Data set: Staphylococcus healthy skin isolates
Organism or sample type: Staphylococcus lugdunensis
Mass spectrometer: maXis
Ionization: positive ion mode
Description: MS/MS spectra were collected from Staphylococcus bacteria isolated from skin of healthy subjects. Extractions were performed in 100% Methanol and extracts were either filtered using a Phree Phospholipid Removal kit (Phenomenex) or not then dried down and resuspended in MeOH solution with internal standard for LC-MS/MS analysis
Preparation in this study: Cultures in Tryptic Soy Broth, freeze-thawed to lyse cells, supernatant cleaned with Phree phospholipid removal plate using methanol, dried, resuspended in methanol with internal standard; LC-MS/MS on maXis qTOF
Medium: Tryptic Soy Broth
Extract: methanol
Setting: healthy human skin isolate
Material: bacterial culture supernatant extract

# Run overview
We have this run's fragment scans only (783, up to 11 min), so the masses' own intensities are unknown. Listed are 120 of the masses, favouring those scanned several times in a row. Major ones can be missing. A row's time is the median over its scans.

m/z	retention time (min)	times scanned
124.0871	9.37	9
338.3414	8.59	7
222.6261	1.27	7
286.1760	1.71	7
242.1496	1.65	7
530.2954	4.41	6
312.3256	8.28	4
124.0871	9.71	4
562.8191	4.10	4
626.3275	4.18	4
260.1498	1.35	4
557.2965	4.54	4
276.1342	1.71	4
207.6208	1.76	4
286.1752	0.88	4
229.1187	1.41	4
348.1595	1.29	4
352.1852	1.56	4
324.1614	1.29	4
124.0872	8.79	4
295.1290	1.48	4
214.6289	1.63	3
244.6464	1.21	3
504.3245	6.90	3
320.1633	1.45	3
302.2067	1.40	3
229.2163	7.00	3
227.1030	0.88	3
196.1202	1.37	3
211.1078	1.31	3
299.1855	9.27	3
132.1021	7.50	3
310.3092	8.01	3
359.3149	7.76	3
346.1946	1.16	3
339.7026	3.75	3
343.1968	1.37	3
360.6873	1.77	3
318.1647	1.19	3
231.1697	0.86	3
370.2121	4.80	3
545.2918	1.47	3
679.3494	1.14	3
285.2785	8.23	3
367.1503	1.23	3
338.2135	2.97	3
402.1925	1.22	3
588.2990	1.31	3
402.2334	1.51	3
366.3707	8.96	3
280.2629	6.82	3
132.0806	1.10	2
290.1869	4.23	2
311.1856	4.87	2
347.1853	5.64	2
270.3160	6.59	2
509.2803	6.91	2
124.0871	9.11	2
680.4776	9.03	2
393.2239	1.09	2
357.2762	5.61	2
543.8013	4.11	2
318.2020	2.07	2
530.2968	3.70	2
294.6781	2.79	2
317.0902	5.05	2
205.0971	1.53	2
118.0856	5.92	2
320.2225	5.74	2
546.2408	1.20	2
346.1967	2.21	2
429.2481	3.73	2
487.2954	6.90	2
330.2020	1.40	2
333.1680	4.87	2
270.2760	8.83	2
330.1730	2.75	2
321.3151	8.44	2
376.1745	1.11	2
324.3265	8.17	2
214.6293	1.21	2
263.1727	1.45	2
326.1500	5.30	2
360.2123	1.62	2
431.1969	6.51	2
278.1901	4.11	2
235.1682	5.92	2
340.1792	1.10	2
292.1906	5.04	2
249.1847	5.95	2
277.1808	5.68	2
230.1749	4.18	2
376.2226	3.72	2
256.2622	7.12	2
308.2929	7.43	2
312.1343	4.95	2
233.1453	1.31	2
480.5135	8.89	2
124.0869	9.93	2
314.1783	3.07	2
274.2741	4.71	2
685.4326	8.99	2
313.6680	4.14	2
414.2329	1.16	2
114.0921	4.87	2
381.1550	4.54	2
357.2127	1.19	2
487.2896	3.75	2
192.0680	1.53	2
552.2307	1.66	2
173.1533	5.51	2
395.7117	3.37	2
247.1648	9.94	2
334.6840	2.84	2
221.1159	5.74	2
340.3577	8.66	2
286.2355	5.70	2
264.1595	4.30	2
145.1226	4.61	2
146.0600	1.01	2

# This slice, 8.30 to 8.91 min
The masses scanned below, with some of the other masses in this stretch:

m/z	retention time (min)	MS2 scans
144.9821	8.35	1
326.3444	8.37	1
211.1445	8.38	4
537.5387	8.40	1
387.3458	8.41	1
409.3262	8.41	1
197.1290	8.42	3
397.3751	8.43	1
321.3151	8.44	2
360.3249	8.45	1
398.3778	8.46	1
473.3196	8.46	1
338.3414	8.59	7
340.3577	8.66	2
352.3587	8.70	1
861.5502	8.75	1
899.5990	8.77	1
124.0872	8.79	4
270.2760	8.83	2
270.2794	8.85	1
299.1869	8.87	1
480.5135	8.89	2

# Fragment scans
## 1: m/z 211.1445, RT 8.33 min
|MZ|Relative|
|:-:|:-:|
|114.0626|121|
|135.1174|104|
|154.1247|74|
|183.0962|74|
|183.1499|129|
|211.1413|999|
Ion formula probably C11H19N2O2+.

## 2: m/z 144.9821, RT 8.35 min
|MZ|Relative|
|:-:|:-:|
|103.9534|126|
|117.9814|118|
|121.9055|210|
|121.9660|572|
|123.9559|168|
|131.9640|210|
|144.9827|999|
Ion formula probably C5H2N2NaS+. This scan alone may not settle the call. Some main peaks are unassigned, so the spectrum may be mixed.

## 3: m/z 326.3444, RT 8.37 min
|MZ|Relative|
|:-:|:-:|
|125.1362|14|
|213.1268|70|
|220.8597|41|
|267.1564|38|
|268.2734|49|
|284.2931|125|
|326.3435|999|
Ion formula probably C21H44NO+. This scan alone may not settle the call.
Ranked candidates for C21H43NO [M+H]+: N-propan-2-yloctadecanamide, CCCCCCCCCCCCCCCCCC(=O)NC(C)C: 0.31; none of these: 0.69
Assigned peaks: 284.2931: C18H38NO+ (loss of C3H6); 326.3435: precursor

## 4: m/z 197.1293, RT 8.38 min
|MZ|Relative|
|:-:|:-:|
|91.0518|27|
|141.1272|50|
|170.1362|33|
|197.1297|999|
C10H17N2O2+; most likely C10H16N2O2 as [M+H]+. No structure assigned. This scan alone may not settle the call.
Assigned peaks: 91.0518: C2H7N2O2+; 141.1272: C9H17O+ (loss of CN2O); 197.1297: precursor

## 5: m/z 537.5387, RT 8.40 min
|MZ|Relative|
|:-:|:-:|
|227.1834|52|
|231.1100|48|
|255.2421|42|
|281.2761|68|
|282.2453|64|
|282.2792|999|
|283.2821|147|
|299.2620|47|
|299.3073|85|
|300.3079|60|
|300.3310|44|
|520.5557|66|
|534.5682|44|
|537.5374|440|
Tentatively N-[2-(hexadecanoylamino)ethyl]hexadecanamide, CCCCCCCCCCCCCCCC(=O)NCCNC(=O)CCCCCCCCCCCCCCC or a related isomer (C34H68N2O2, [M+H]+). Class: Fatty Acyls. This scan alone may not settle the call.
Assigned peaks: 255.2421: C15H31N2O+; 282.2453: C17H32NO2+; 282.2792: C18H36NO+; 299.3073: C18H39N2O+; 537.5374: precursor

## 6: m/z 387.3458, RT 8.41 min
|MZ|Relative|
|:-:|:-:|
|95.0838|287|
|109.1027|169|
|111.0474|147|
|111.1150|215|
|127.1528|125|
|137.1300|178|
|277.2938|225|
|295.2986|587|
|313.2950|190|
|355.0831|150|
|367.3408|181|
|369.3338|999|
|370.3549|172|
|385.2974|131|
A weak lead: MG 20:0, C23H46O4, [M+H]+.

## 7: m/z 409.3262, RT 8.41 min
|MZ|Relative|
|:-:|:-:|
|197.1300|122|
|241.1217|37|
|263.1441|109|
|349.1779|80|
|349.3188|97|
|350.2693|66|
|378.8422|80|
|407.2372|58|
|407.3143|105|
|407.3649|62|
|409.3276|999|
Appears at about the same time as scan 6, and together they fit one molecule, C23H46O4, as [M+H]+ there and [M+Na]+ here. The ion is then C23H46NaO4+.

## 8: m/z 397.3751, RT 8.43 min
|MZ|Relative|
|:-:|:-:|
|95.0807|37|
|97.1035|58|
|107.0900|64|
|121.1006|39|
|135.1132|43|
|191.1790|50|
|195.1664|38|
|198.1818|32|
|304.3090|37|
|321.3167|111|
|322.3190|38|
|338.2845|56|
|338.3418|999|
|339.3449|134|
C24H49N2O2+; most likely C24H48N2O2 as [M+H]+. No structure assigned.
Assigned peaks: 135.1132: C5H15N2O2+; 191.1790: C14H23+; 321.3167: C22H41O+ (loss of C2H8N2O); 338.3418: C22H44NO+ (loss of C2H5NO)

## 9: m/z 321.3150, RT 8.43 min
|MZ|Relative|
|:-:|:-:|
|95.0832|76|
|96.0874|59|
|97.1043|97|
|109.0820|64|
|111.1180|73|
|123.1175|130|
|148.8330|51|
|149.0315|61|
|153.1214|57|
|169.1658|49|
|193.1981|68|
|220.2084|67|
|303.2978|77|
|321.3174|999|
Ion formula probably C22H41O+. This scan alone may not settle the call.

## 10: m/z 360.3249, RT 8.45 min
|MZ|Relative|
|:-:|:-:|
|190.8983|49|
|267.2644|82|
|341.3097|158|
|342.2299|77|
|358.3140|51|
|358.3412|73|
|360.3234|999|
Composition C22H43NNaO+; not identified further. Another ion of the same compound would help confirm this.

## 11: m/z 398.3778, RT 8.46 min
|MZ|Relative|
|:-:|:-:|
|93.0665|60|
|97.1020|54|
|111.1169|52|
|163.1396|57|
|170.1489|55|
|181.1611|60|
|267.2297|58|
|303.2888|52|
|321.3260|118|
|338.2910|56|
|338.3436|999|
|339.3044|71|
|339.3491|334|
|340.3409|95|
Ion formula probably C24H49N2O2+. What was isolated is the M+1 isotope of that ion.

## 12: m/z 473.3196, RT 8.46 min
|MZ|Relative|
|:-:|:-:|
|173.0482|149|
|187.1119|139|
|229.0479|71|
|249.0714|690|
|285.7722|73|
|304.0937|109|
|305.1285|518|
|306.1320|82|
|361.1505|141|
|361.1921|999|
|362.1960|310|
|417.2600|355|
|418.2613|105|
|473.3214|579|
C29H46O3P+; most likely C29H45O3P as [M+H]+. No structure assigned.

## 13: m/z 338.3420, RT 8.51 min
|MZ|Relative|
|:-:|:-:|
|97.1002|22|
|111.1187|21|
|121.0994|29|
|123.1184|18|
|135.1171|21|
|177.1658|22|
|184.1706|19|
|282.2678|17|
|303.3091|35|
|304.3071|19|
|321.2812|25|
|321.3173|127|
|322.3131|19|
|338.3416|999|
A weak lead: FA 22:1 amide, C22H43NO, [M+H]+.
Assigned peaks: 97.1002: C7H13+; 121.0994: C9H13+; 123.1184: C9H15+; 135.1171: C10H15+; 184.1706: C11H22NO+; 321.3173: C22H41O+ (loss of NH3); 322.3131: C21H40NO+ (loss of CH4); 338.3416: precursor

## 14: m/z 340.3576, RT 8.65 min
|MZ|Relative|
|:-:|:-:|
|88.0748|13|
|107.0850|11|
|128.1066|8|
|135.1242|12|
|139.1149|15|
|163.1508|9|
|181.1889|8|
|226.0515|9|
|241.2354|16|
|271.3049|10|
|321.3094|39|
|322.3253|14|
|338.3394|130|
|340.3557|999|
Composition C22H46NO+; not identified further. This scan alone may not settle the call.

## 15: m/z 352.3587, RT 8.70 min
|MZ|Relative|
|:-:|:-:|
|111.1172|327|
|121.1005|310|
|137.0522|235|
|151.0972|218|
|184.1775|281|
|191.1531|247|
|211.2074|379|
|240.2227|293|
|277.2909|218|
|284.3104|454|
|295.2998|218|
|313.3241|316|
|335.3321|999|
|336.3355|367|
Mass differences fit NH3 to 335.3321. Tentative formulas, best first: C23H46NO+, score 0.71. If right, neutral C23H45NO, [M+H]+. Assuming C23H46NO+: fragments: 335.3321 C23H43O+, 295.2998 C20H39O+, 277.2909 C20H37+, 211.2074 C14H27O+, 121.1005 C9H13+, 111.1172 C8H15+.

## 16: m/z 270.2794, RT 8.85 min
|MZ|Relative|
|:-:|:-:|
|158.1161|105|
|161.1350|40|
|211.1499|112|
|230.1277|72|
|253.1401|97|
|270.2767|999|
Ion formula probably C17H36NO+. This scan alone may not settle the call.

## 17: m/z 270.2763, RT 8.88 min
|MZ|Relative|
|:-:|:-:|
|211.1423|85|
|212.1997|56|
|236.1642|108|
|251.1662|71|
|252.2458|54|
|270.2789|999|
Ion formula probably C17H36NO+. This scan alone may not settle the call.

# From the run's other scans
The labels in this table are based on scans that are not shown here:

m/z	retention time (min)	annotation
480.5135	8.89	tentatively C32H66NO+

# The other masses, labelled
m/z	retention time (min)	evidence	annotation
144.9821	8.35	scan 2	tentatively C5H2N2NaS+ (the spectrum may be mixed)
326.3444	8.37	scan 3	tentatively C21H44NO+
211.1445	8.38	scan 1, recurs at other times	tentatively C11H19N2O2+ (perhaps background, or a peak's tail)
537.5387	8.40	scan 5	tentatively N-[2-(hexadecanoylamino)ethyl]hexadecanamide or an isomer, C34H68N2O2 [M+H]+, usually a lab contaminant
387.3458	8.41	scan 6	tentatively MG 20:0, C23H46O4 [M+H]+
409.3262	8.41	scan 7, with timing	probably [M+Na]+ of the molecule that gives 387.3458 (tentatively MG 20:0)
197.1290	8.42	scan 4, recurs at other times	probably C10H16N2O2 [M+H]+ (perhaps background, or a peak's tail)
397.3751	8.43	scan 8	probably C24H48N2O2 [M+H]+
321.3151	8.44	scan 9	tentatively C22H41O+
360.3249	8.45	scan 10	probably C22H43NNaO+
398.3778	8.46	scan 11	perhaps an isotope peak of C24H49N2O2+
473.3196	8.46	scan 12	probably C29H45O3P [M+H]+
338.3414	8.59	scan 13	tentatively FA 22:1 amide, C22H43NO [M+H]+, usually a lab contaminant
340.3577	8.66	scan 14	probably C22H46NO+
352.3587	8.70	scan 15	unlabelled
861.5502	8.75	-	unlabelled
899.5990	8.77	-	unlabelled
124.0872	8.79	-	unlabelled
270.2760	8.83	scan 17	tentatively C17H36NO+
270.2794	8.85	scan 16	tentatively C17H36NO+
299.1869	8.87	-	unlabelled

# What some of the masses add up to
- At 8.41 min, 2 masses probably come from one molecule, tentatively MG 20:0 (C23H46O4): 387.3458 [M+H]+ and 409.3262 [M+Na]+.